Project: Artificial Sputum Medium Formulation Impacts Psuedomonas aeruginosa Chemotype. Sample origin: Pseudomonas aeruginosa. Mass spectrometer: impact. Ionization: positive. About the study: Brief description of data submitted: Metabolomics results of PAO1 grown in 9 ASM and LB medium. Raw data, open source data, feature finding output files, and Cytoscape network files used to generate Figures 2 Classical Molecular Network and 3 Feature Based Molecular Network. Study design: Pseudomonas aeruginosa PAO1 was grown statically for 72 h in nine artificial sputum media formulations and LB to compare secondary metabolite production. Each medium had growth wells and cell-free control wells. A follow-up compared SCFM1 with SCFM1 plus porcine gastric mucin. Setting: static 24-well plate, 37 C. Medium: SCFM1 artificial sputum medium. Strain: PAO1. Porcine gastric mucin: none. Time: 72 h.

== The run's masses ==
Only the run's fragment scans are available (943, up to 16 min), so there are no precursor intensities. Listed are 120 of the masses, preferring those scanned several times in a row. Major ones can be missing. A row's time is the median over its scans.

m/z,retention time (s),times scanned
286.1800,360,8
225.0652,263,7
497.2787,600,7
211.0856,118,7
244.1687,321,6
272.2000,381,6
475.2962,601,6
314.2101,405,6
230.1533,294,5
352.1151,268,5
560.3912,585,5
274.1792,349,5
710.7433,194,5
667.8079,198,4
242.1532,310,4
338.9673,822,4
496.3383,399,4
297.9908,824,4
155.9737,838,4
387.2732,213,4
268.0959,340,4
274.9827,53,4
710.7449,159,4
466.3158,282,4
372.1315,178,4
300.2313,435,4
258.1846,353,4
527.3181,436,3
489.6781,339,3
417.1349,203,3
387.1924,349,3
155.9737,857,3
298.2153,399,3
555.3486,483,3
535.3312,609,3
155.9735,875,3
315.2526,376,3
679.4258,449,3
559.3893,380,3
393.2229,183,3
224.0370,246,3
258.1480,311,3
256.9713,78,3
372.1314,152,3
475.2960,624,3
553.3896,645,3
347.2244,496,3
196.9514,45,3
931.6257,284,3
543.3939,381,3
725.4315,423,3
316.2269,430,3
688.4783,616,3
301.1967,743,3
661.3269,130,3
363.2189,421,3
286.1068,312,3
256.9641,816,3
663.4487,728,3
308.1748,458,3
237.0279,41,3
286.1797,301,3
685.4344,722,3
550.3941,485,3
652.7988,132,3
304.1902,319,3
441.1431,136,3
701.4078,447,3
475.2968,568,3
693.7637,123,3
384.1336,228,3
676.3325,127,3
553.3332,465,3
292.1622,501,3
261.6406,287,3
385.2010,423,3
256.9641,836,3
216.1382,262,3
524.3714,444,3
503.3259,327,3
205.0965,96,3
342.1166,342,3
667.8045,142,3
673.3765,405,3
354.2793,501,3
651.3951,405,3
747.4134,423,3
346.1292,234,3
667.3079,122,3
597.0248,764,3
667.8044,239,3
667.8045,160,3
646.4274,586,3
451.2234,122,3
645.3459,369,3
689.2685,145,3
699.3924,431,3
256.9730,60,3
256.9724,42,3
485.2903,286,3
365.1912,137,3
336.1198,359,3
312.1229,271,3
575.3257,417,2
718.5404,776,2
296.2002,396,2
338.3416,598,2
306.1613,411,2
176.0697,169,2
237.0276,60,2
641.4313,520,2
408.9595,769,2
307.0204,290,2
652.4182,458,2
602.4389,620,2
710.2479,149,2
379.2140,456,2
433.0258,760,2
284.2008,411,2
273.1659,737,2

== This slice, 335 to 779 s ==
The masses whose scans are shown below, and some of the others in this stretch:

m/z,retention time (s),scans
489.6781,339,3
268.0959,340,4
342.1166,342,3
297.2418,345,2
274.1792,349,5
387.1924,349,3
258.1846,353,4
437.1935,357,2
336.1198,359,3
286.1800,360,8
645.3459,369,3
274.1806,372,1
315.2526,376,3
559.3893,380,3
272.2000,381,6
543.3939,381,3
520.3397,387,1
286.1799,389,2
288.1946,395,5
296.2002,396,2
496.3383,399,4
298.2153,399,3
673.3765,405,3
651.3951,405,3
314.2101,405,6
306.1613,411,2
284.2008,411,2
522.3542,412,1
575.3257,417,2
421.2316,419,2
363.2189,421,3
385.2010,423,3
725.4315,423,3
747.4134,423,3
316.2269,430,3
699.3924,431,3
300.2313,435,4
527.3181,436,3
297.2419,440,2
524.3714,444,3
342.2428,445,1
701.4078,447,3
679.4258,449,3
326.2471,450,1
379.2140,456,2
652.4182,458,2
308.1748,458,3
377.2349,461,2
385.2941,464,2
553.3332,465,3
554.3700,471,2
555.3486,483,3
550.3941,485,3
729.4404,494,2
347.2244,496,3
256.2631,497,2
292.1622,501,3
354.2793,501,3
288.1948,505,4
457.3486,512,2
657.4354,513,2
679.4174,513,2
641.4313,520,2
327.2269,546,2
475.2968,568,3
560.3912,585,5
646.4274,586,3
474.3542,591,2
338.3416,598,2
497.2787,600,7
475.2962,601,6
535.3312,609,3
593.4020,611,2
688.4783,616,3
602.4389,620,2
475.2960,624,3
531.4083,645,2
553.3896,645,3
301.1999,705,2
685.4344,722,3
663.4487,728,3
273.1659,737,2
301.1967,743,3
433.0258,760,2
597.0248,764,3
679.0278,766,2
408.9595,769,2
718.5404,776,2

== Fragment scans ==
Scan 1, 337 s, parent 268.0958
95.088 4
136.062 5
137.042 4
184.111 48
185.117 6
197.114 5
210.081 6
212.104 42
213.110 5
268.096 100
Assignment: Ion formula probably C16H14NO3+. This scan alone may not settle the call.

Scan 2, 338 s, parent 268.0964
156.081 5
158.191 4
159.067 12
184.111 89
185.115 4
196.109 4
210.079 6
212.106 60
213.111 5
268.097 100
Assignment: Composition C16H14NO3+; not identified further. This scan alone may not settle the call. (p = 0.97).
Annotated peaks:
- 156.081 C11H10N+
- 184.111 C13H14N+
- 212.106 C14H14NO+
- 268.097 C16H14NO3+ precursor

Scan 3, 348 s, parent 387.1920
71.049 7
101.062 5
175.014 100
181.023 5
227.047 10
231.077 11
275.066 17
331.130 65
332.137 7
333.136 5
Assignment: Ion formula probably C21H27N2O5+. (p = 0.75).
Annotated peaks:
- 71.049 C4H7O+
- 181.023 C7H5N2O4+
- 231.077 C12H11N2O3+
- 275.066 C13H11N2O5+

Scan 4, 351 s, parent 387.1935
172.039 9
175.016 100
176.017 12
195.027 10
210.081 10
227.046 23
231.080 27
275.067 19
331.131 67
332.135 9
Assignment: Ion formula probably C19H32O6P+.

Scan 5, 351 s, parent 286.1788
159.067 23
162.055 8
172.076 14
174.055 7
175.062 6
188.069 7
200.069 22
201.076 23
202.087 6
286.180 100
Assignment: Tentatively 1-hydroxy-2-(non-1-en-1-yl)quinolin-4-one, CCCCCCCC=Cc1cc(=O)c2ccccc2n1O (C18H23NO2, [M+H]+). (p = 0.55). Likely class: Quinolines and derivatives.
Structure candidates for C18H23NO2 [M+H]+, most likely first:
- 1-hydroxy-2-(non-1-en-1-yl)quinolin-4-one, CCCCCCCC=Cc1cc(=O)c2ccccc2n1O, p=55%
- CCCCCC=CCc1c(C)c(O)c2ccccc2[n+]1[O-], p=8%
- something else, p=37%
Annotated peaks:
- 162.055 C9H8NO2+
- 172.076 C11H10NO+
- 174.055 C10H8NO2+
- 188.069 C11H10NO2+
- 200.069 C12H10NO2+
- 202.087 C12H12NO2+
- 286.180 C18H24NO2+ precursor

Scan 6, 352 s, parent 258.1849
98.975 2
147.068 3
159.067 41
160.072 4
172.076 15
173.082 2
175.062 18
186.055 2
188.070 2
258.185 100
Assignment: Tentatively 2-n-octyl-4-hydroxyquinoline, CCCCCCCCc1cc(=O)c2ccccc2[nH]1 (C17H23NO, [M+H]+). (p = 0.64). Likely class: Quinolines and derivatives.
Structure candidates for C17H23NO [M+H]+, most likely first:
- 2-n-octyl-4-hydroxyquinoline, CCCCCCCCc1cc(=O)c2ccccc2[nH]1, p=64%
- 2-(6-methylheptyl)-1H-quinolin-4-one, CC(C)CCCCCc1cc(=O)c2ccccc2[nH]1, p=5%
- 2-(4-methylheptyl)-1H-quinolin-4-one, CCCC(C)CCCc1cc(=O)c2ccccc2[nH]1, p=4%
- something else, p=27%
Annotated peaks:
- 172.076 C11H10NO+
- 258.185 C17H24NO+ precursor

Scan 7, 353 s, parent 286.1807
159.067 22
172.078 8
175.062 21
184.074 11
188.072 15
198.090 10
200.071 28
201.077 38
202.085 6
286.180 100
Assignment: Tentatively 1-hydroxy-2-(non-1-en-1-yl)quinolin-4-one, CCCCCCCC=Cc1cc(=O)c2ccccc2n1O (C18H23NO2, [M+H]+). (p = 0.56). Likely class: Quinolines and derivatives.
Structure candidates for C18H23NO2 [M+H]+, most likely first:
- 1-hydroxy-2-(non-1-en-1-yl)quinolin-4-one, CCCCCCCC=Cc1cc(=O)c2ccccc2n1O, p=56%
- CCCCCC=CCc1c(C)c(O)c2ccccc2[n+]1[O-], p=8%
- something else, p=36%
Annotated peaks:
- 198.090 C13H12NO+
- 200.071 C12H10NO2+
- 202.085 C12H12NO2+
- 286.180 C18H24NO2+ precursor

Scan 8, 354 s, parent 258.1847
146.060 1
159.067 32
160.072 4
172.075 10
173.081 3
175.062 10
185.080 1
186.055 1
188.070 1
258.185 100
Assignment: Tentatively 2-n-octyl-4-hydroxyquinoline, CCCCCCCCc1cc(=O)c2ccccc2[nH]1 (C17H23NO, [M+H]+). (p = 0.64). Likely class: Quinolines and derivatives.
Structure candidates for C17H23NO [M+H]+, most likely first:
- 2-n-octyl-4-hydroxyquinoline, CCCCCCCCc1cc(=O)c2ccccc2[nH]1, p=64%
- 2-(6-methylheptyl)-1H-quinolin-4-one, CC(C)CCCCCc1cc(=O)c2ccccc2[nH]1, p=5%
- 2-(4-methylheptyl)-1H-quinolin-4-one, CCCC(C)CCCc1cc(=O)c2ccccc2[nH]1, p=4%
- something else, p=27%
Annotated peaks:
- 146.060 C9H8NO+
- 172.075 C11H10NO+
- 258.185 C17H24NO+ precursor

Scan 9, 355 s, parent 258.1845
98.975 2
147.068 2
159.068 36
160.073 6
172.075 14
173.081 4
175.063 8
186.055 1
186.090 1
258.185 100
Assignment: Tentatively 2-n-octyl-4-hydroxyquinoline, CCCCCCCCc1cc(=O)c2ccccc2[nH]1 (C17H23NO, [M+H]+). (p = 0.64). Likely class: Quinolines and derivatives.
Structure candidates for C17H23NO [M+H]+, most likely first:
- 2-n-octyl-4-hydroxyquinoline, CCCCCCCCc1cc(=O)c2ccccc2[nH]1, p=64%
- 2-(6-methylheptyl)-1H-quinolin-4-one, CC(C)CCCCCc1cc(=O)c2ccccc2[nH]1, p=5%
- 2-(4-methylheptyl)-1H-quinolin-4-one, CCCC(C)CCCc1cc(=O)c2ccccc2[nH]1, p=4%
- something else, p=27%
Annotated peaks:
- 172.075 C11H10NO+
- 258.185 C17H24NO+ precursor

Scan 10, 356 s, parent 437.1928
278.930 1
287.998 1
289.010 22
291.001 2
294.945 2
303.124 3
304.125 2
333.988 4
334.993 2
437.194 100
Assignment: Ion formula probably C24H30NaO6+. This ion alone may not settle the call.

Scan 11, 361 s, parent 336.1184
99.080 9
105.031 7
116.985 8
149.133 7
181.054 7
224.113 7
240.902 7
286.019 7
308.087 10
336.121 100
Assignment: Composition C18H19NNaO4+; not identified further. This ion alone may not settle the call.

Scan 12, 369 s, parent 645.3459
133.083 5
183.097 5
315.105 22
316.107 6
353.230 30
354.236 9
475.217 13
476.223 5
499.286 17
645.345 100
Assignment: Ion C30H54NaO13+, likely [M+Na]+ of C30H54O13; structure open. (p = 0.77).
Structure candidates for C30H54O13 [M+Na]+, most likely first:
- CCCCCCCC(CC(=O)O)OC(=O)CC(CCCCC)OC1OC(C)C(O)C(O)C1OC1OC(C)C(O)C(O)C1O, p=39%
- CCCCCCCC(CC(=O)OC(CCCCC)CC(=O)O)OC1OC(C)C(O)C(O)C1OC1OC(C)C(O)C(O)C1O, p=5%
- something else, p=56%
Annotated peaks:
- 183.097 C8H16NaO3+
- 499.286 C24H44NaO9+
- 645.345 C30H54NaO13+ precursor

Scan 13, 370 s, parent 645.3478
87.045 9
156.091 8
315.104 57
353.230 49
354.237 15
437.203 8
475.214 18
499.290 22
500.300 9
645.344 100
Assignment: Ion C30H54NaO13+, likely [M+Na]+ of C30H54O13; structure open. This scan alone may not settle the call. (p = 0.75).
Structure candidates for C30H54O13 [M+Na]+, most likely first:
- CCCCCCCC(CC(=O)O)OC(=O)CC(CCCCC)OC1OC(C)C(O)C(O)C1OC1OC(C)C(O)C(O)C1O, p=28%
- CCCCCCCC(CC(=O)OC(CCCCC)CC(=O)O)OC1OC(C)C(O)C(O)C1OC1OC(C)C(O)C(O)C1O, p=3%
- something else, p=69%
Annotated peaks:
- 87.045 C4H7O2+
- 437.203 C19H33O11+
- 645.344 C30H54NaO13+ precursor

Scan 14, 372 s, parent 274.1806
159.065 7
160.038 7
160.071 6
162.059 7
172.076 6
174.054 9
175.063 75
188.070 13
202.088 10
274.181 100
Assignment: Ion C17H24NO2+, likely [M+H]+ of C17H23NO2; structure open. (p = 0.84). Likely class: Quinolines and derivatives. This scan alone may not settle the call.
Annotated peaks:
- 160.038 C9H6NO2+
- 172.076 C11H10NO+
- 174.054 C10H8NO2+
- 188.070 C11H10NO2+
- 274.181 C17H24NO2+ precursor

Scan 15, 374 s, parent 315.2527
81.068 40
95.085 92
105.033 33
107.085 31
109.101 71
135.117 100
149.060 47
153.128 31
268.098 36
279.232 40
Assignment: Ion C18H35O4+, likely [M+H]+ of C18H34O4; structure open. (p = 0.71).
Annotated peaks:
- 81.068 C6H9+
- 95.085 C7H11+
- 105.033 C7H5O+
- 107.085 C8H11+
- 109.101 C8H13+
- 135.117 C10H15+
- 153.128 C10H17O+
- 279.232 C18H31O2+

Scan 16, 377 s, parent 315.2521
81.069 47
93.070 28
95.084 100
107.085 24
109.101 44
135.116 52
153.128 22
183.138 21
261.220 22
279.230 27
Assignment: Ion C18H35O4+, likely [M+H]+ of C18H34O4; structure open. (p = 0.73).
Annotated peaks:
- 81.069 C6H9+
- 93.070 C7H9+
- 95.084 C7H11+
- 107.085 C8H11+
- 109.101 C8H13+
- 135.116 C10H15+
- 153.128 C10H17O+
- 183.138 C11H19O2+
- 261.220 C18H29O+
- 279.230 C18H31O2+

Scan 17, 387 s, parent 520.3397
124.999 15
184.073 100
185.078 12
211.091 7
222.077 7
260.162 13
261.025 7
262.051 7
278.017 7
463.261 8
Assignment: [M+H]+ of LPC 18:2, C26H50NO7P (rule-based lipid annotation).
Annotated peaks:
- 124.999 C2H6O4P+
- 184.073 C5H15NO4P+
- 222.077 C11H12NO4+
- 260.162 C16H22NO2+

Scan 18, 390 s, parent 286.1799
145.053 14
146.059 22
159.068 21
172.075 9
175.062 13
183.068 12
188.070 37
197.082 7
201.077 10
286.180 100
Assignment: Ion C18H24NO2+, likely [M+H]+ of C18H23NO2; structure open. (p = 0.94). Likely class: Quinolines and derivatives.
Structure candidates for C18H23NO2 [M+H]+, most likely first:
- 1-hydroxy-2-(non-1-en-1-yl)quinolin-4-one, CCCCCCCC=Cc1cc(=O)c2ccccc2n1O, p=45%
- 1-(8-hydroxyquinolin-5-yl)nonan-1-one, CCCCCCCCC(=O)c1ccc(O)c2ncccc12, p=8%
- CCCCCC=CCc1c(C)c(O)c2ccccc2[n+]1[O-], p=3%
- something else, p=44%
Annotated peaks:
- 146.059 C9H8NO+
- 172.075 C11H10NO+
- 188.070 C11H10NO2+

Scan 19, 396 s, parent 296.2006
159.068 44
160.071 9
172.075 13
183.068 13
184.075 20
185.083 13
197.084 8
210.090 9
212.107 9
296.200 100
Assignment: Level 4: C20H26NO+.
Annotated peaks:
- 172.075 C11H10NO+
- 184.075 C12H10NO+
- 210.090 C14H12NO+
- 212.107 C14H14NO+
- 296.200 C20H26NO+ precursor

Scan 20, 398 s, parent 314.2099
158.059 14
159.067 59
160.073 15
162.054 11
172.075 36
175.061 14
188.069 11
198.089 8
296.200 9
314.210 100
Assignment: Ion C20H28NO2+, likely [M+H]+ of C20H27NO2; structure open. (p = 0.92). Likely class: Quinolines and derivatives.
Annotated peaks:
- 158.059 C10H8NO+
- 160.073 C10H10NO+
- 162.054 C9H8NO2+
- 172.075 C11H10NO+
- 188.069 C11H10NO2+
- 198.089 C13H12NO+
- 296.200 C20H26NO+
- 314.210 C20H28NO2+ precursor

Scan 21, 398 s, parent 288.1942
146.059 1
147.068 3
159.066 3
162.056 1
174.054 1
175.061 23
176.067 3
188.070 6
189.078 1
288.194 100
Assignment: Composition C18H26NO2+; not identified further. (p = 1.00). Likely class: Quinolines and derivatives.
Annotated peaks:
- 146.059 C9H8NO+
- 174.054 C10H8NO2+
- 188.070 C11H10NO2+
- 288.194 C18H26NO2+ precursor

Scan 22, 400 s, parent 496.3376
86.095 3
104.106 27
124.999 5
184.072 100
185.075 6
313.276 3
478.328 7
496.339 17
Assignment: [M+H]+ of LPC 16:0, C24H50NO7P (rule-based lipid annotation). The spectrum gives chain length, not branching or attachment site.
Annotated peaks:
- 104.106 C5H14NO+
- 124.999 C2H6O4P+
- 184.072 C5H15NO4P+
- 478.328 C24H49NO6P+
- 496.339 C24H51NO7P+ precursor

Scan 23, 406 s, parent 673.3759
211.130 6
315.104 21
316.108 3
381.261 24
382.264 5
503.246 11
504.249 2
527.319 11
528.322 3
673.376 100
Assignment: [M+Na]+ of C32H58O13; a weak lead is Rha-Rha-C10-C10, CCCCCCCC(CC(=O)O)OC(=O)CC(CCCCCCC)OC1OC(C)C(O)C(O)C1OC1OC(C)C(O)C(O)C1O or something close to it. (p = 0.67) Likely class: Fatty Acyls.

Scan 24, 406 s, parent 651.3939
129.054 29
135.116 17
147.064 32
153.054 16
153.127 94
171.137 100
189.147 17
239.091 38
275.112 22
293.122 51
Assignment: Elutes with scan 23, and together they fit one molecule, C32H58O13, as [M+Na]+ there and [M+H]+ here. So this ion is probably C32H59O13+.
Structure candidates for C32H58O13 [M+H]+, most likely first:
- Rha-Rha-C10-C10, CCCCCCCC(CC(=O)O)OC(=O)CC(CCCCCCC)OC1OC(C)C(O)C(O)C1OC1OC(C)C(O)C(O)C1O, p=49%
- CCCCCCCC(CC(=O)O)OC(=O)CC(CCCCCCC)OC1OC(C)C(O)C(OC2OC(C)C(O)C(O)C2O)C1O, p=8%
- something else, p=43%
Annotated peaks:
- 129.054 C6H9O3+
- 135.116 C10H15+
- 147.064 C6H11O4+
- 153.054 C8H9O3+
- 153.127 C10H17O+
- 171.137 C10H19O2+
- 189.147 C10H21O3+
- 239.091 C12H15O5+
- 275.112 C12H19O7+
- 293.122 C12H21O8+

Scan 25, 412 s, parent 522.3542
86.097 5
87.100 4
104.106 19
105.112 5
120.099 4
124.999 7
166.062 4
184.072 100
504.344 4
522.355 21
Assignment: [M+H]+ of LPC 18:1, C26H52NO7P (rule-based lipid annotation).
Annotated peaks:
- 86.097 C5H12N+
- 104.106 C5H14NO+
- 124.999 C2H6O4P+
- 184.072 C5H15NO4P+
- 504.344 C26H51NO6P+
- 522.355 C26H53NO7P+ precursor

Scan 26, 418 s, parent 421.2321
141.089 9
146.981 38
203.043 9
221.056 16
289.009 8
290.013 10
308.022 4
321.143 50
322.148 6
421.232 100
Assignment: [M+Na]+ of C18H39O7P. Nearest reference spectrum Tri(butoxyethyl)phosphate, CCCCOCCOP(=O)(OCCOCCCC)OCCOCCCC; the fit is partial, so an isomer is as likely. Belongs to Organic acids and derivatives / Organic phosphoric acids and derivatives.
Annotated peaks:
- 146.981 C2H5NaO4P+
- 203.043 C6H13NaO4P+
- 321.143 C12H27NaO6P+
- 421.232 C18H39NaO7P+ precursor

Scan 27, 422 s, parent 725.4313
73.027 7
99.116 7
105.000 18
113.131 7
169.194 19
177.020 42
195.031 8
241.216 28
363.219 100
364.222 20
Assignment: Composition C36H69O10S2+; not identified further. (p = 0.92).
Annotated peaks:
- 73.027 C3H5O2+
- 99.116 C7H15+
- 105.000 C3H5O2S+
- 113.131 C8H17+
- 169.194 C12H25+
- 177.020 C6H9O4S+
- 195.031 C6H11O5S+
- 241.216 C15H29O2+
- 363.219 C18H35O5S+

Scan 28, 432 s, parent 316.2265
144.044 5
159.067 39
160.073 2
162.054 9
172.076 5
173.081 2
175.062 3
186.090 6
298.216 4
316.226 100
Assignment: Level 3: related to the [M+H]+ ion of 2-Nonylquinolin-4(1h)-One, CCCCCCCCCc1cc(=O)c2ccccc2[nH]1, with +C2H4O (+44.0262 Da). (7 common, 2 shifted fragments) Ion C20H30NO2+, neutral C20H29NO2. Treat the relationship as a lead only.
Annotated peaks:
- 172.076 C11H10NO+
- 186.090 C12H12NO+
- 316.226 C20H30NO2+ precursor

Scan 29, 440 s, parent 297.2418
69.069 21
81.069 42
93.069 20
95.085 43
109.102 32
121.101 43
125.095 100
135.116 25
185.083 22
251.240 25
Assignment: Composition C18H33O3+; not identified further. (p = 0.99).
Annotated peaks:
- 69.069 C5H9+
- 81.069 C6H9+
- 93.069 C7H9+
- 95.085 C7H11+
- 121.101 C9H13+
- 125.095 C8H13O+
- 135.116 C10H15+

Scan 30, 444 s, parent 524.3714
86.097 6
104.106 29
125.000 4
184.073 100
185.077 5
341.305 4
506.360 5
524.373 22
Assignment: Level 3: LPC 18:0 | C26H54NO7P | [M+H]+.
Annotated peaks:
- 86.097 C5H12N+
- 104.106 C5H14NO+
- 184.073 C5H15NO4P+
- 341.305 C21H41O3+
- 506.360 C26H53NO6P+
- 524.373 C26H55NO7P+ precursor

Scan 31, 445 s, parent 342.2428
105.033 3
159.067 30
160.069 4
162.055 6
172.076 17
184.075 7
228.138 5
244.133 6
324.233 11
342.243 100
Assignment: Ion C22H32NO2+, likely [M+H]+ of C22H31NO2; structure open. (p = 0.74). Likely class: Quinolines and derivatives.
Structure candidates for C22H31NO2 [M+H]+, most likely first:
- CCCCC=CCCCCCCCc1cc(=O)c2ccccc2n1O (in silico), p=14%
- something else, p=86%
Annotated peaks:
- 105.033 C7H5O+
- 162.055 C9H8NO2+
- 172.076 C11H10NO+
- 184.075 C12H10NO+
- 228.138 C15H18NO+
- 244.133 C15H18NO2+
- 324.233 C22H30NO+
- 342.243 C22H32NO2+ precursor

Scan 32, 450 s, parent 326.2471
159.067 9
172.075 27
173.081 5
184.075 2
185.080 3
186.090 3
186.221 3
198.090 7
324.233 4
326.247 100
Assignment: Ion C22H32NO+, likely [M+H]+ of C22H31NO; structure open. (p = 0.95). Likely class: Quinolines and derivatives.
Annotated peaks:
- 172.075 C11H10NO+
- 184.075 C12H10NO+
- 186.090 C12H12NO+
- 198.090 C13H12NO+
- 326.247 C22H32NO+ precursor

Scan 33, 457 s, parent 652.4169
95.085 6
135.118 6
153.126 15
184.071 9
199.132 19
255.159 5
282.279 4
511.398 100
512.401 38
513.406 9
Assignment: Composition C32H63NO10P+; not identified further. (p = 0.98). Likely class: Glycerophospholipids.
Annotated peaks:
- 95.085 C7H11+
- 153.126 C10H17O+
- 184.071 C5H15NO4P+
- 199.132 C11H19O3+
- 255.159 C14H23O4+
- 282.279 C18H36NO+
- 511.398 C30H55O6+

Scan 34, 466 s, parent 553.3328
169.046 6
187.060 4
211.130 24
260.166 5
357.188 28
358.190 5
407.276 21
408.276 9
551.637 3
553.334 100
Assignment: Ion C28H50NaO9+, likely [M+Na]+ of C28H50O9; structure open. (p = 0.91). Likely class: Fatty Acyls.
Structure candidates for C28H50O9 [M+Na]+, most likely first:
- CCCCCCC=CCC(CC(=O)OC(CCCCCCC)CC(=O)O)OC1OC(C)C(O)C(O)C1O, p=12%
- CCCCCCCC=CC(CC(=O)O)OC(=O)CC(CCCCCCC)OC1OC(C)C(O)C(O)C1O (in silico), p=11%
- something else, p=77%
Annotated peaks:
- 169.046 C6H10NaO4+
- 187.060 C8H11O5+
- 553.334 C28H50NaO9+ precursor

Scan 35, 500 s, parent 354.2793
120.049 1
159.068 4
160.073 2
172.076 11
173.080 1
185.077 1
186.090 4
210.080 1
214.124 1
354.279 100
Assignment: Ion C24H36NO+, likely [M+H]+ of C24H35NO; structure open. (p = 0.92). Likely class: Quinolines and derivatives.
Structure candidates for C24H35NO [M+H]+, most likely first:
- CCCCCCCCC=CCCCCCc1cc(=O)c2ccccc2[nH]1 (in silico), p=12%
- something else, p=88%
Annotated peaks:
- 172.076 C11H10NO+
- 186.090 C12H12NO+
- 354.279 C24H36NO+ precursor

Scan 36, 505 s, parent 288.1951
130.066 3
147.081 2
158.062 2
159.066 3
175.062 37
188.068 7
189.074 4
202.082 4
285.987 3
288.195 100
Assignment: Composition C18H26NO2+; not identified further. (p = 0.97). Likely class: Quinolines and derivatives.
Annotated peaks:
- 130.066 C9H8N+
- 147.081 C10H11O+
- 188.068 C11H10NO2+
- 288.195 C18H26NO2+ precursor

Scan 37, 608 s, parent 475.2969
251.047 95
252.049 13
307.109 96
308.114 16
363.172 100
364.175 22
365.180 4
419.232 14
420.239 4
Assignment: Ion C28H44O4P+, likely [M+H]+ of C28H43O4P; structure open. (p = 0.90). Likely class: Organic phosphoric acids and derivatives.
Annotated peaks:
- 307.109 C16H20O4P+
- 363.172 C20H28O4P+
- 419.232 C24H36O4P+

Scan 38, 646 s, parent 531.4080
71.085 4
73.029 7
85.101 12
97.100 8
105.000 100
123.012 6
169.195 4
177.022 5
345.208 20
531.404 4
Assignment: Ion C30H59O5S+, likely [M+H]+ of C30H58O5S; structure open. (p = 0.97). Likely class: Carboxylic acids and derivatives.
Structure candidates for C30H58O5S [M+H]+, most likely first:
- Didodecyl 3,3'-sulphinylbispropionate, CCCCCCCCCCCCOC(=O)CC[S+]([O-])CCC(=O)OCCCCCCCCCCCC, p=44%
- CCCCCCCCCCCCOC(=O)CCSCCC(=O)OCCCCCCC(O)CCCCC, p=4%
- CCCCCCCCCCCCOC(=O)CCSCC(O)C(=O)OCCCCCCCCCCCC, p=3%
- CCCCCCCCCCCCOC(=O)CCSCCC(=O)OCCCCCCCCCCCCO (in silico), p=3%
- something else, p=46%
Annotated peaks:
- 71.085 C5H11+
- 73.029 C3H5O2+
- 85.101 C6H13+
- 97.100 C7H13+
- 105.000 C3H5O2S+
- 123.012 C3H7O3S+
- 177.022 C6H9O4S+
- 345.208 C18H33O4S+
- 531.404 C30H59O5S+ precursor

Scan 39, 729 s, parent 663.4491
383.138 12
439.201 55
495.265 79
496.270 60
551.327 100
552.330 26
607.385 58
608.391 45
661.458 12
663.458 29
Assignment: C42H63O4P, seen as [M+H]+. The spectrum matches Tris(2,4-di-tert-butylphenyl)phosphate, CC(C)(C)c1ccc(OP(=O)(Oc2ccc(C(C)(C)C)cc2C(C)(C)C)Oc2ccc(C(C)(C)C)cc2C(C)(C)C)c(C(C)(C)C)c1 (MSI level 2). Belongs to Organic phosphoric acids and derivatives.
Annotated peaks:
- 383.138 C22H24O4P+
- 439.201 C26H32O4P+
- 495.265 C30H40O4P+
- 551.327 C34H48O4P+
- 663.458 C42H64O4P+ precursor

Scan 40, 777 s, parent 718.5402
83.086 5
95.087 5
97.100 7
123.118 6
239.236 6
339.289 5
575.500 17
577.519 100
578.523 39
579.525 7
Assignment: Ion C39H77NO8P+, likely [M+H]+ of C39H76NO8P; structure open. (p = 0.94). Likely class: Glycerophospholipids.
Annotated peaks:
- 83.086 C6H11+
- 97.100 C7H13+
- 123.118 C9H15+
- 239.236 C16H31O+
- 339.289 C21H39O3+
- 575.500 C37H67O4+
- 577.519 C37H69O4+

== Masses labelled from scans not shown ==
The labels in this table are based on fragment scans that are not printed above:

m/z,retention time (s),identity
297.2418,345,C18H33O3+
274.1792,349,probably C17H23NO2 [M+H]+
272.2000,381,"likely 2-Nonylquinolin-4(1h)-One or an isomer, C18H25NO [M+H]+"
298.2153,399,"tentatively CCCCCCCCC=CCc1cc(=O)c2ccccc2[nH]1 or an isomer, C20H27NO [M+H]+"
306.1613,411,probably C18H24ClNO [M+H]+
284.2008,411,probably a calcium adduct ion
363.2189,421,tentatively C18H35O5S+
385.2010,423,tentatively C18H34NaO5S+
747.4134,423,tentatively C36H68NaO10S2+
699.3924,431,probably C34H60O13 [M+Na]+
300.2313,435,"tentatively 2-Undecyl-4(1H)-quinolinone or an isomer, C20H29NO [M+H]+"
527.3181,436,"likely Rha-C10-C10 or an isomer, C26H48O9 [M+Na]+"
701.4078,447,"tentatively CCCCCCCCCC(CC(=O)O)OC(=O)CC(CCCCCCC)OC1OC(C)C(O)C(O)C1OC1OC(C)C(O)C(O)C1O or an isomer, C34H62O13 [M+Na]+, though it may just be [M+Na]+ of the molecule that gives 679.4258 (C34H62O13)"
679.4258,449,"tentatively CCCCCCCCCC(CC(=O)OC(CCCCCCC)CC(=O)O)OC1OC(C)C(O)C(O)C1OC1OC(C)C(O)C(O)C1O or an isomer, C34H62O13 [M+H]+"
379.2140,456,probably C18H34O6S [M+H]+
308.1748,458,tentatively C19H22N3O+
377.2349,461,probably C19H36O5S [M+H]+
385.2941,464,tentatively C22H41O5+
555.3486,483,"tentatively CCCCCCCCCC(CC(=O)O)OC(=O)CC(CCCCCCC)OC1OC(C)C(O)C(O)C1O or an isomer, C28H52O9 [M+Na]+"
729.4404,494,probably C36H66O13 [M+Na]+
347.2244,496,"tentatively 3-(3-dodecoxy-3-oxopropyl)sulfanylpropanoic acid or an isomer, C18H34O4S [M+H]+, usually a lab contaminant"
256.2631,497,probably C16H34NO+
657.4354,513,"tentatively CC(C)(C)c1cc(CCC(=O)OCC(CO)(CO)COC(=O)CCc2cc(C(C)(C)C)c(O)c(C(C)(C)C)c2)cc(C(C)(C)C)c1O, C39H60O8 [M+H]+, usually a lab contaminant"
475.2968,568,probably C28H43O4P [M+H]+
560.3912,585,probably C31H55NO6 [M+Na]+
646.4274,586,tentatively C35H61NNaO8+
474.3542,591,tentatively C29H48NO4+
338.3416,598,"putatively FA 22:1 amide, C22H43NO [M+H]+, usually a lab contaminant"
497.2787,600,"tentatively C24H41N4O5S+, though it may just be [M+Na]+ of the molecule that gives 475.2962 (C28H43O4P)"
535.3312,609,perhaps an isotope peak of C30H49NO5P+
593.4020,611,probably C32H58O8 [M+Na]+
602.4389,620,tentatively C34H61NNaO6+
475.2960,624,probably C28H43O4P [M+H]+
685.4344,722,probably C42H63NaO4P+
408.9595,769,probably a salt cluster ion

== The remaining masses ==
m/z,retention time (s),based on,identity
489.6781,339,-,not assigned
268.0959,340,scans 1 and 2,tentatively C16H14NO3+
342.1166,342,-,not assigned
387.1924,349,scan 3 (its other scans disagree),tentatively C21H27N2O5+
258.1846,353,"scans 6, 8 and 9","tentatively 2-n-octyl-4-hydroxyquinoline, C17H23NO [M+H]+"
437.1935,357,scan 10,tentatively C24H30NaO6+
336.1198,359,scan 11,probably C18H19NNaO4+
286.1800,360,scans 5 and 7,"tentatively 1-hydroxy-2-(non-1-en-1-yl)quinolin-4-one, C18H23NO2 [M+H]+"
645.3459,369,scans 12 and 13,probably C30H54O13 [M+Na]+
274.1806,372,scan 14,probably C17H23NO2 [M+H]+
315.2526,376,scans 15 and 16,probably C18H34O4 [M+H]+
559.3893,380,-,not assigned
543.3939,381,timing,probably [2M+H]+ of the molecule that gives 272.2000 (likely 2-Nonylquinolin-4(1h)-One or an isomer)
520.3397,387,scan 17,"LPC 18:2, C26H50NO7P [M+H]+"
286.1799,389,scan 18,probably C18H23NO2 [M+H]+
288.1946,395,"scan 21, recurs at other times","C18H26NO2+ (perhaps background, or a peak's tail)"
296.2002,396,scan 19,C20H26NO+
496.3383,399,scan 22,"LPC 16:0, C24H50NO7P [M+H]+"
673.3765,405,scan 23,"tentatively Rha-Rha-C10-C10 or an isomer, C32H58O13 [M+Na]+"
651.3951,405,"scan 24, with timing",probably [M+H]+ of the molecule that gives 673.3765 (tentatively Rha-Rha-C10-C10 or an isomer)
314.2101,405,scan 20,probably C20H27NO2 [M+H]+
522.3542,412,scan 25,"LPC 18:1, C26H52NO7P [M+H]+"
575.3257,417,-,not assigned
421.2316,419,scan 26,"tentatively Tri(butoxyethyl)phosphate or an isomer, C18H39O7P [M+Na]+, usually a lab contaminant"
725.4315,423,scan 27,C36H69O10S2+
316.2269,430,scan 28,probably C20H29NO2 [M+H]+
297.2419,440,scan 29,C18H33O3+
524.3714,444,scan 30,"LPC 18:0, C26H54NO7P [M+H]+"
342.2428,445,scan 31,probably C22H31NO2 [M+H]+
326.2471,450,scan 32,probably C22H31NO [M+H]+
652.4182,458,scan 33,C32H63NO10P+
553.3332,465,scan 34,probably C28H50O9 [M+Na]+
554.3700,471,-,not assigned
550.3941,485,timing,probably [M+NH4]+ of the molecule that gives 555.3486 (C28H52O9)
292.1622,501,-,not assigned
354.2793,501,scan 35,probably C24H35NO [M+H]+
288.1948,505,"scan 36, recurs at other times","C18H26NO2+ (perhaps background, or a peak's tail)"
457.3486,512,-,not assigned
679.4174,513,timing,"probably [M+Na]+ of the molecule that gives 657.4354 (C39H60O8), usually a lab contaminant"
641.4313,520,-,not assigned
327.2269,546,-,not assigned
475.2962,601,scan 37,probably C28H43O4P [M+H]+
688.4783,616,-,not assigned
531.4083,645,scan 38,probably C30H58O5S [M+H]+
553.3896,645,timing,probably [M+Na]+ of the molecule that gives 531.4083 (C30H58O5S)
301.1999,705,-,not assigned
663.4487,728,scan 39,"putatively Tris(2,4-di-tert-butylphenyl)phosphate, C42H63O4P [M+H]+, usually a lab contaminant"
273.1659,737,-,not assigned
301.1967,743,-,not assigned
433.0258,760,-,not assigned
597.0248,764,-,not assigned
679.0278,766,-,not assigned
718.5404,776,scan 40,probably C39H76NO8P [M+H]+

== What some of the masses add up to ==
- At 381 s, 2 masses probably come from one molecule, likely 2-Nonylquinolin-4(1h)-One or an isomer (C18H25NO): 272.2000 [M+H]+ and 543.3939 [2M+H]+.
- At 405 s, 2 masses probably come from one molecule, tentatively Rha-Rha-C10-C10 or an isomer (C32H58O13): 673.3765 [M+Na]+ and 651.3951 [M+H]+.
- At 483 s, 2 masses probably come from one molecule, tentatively CCCCCCCCCC(CC(=O)O)OC(=O)CC(CCCCCCC)OC1OC(C)C(O)C(O)C1O or an isomer (C28H52O9): 555.3486 [M+Na]+ and 550.3941 [M+NH4]+.
- At 513 s, 2 masses probably come from one molecule, tentatively CC(C)(C)c1cc(CCC(=O)OCC(CO)(CO)COC(=O)CCc2cc(C(C)(C)C)c(O)c(C(C)(C)C)c2)cc(C(C)(C)C)c1O (C39H60O8), usually a lab contaminant: 657.4354 [M+H]+ and 679.4174 [M+Na]+.
- At 645 s, 2 masses probably come from one molecule, C30H58O5S: 531.4083 [M+H]+ and 553.3896 [M+Na]+.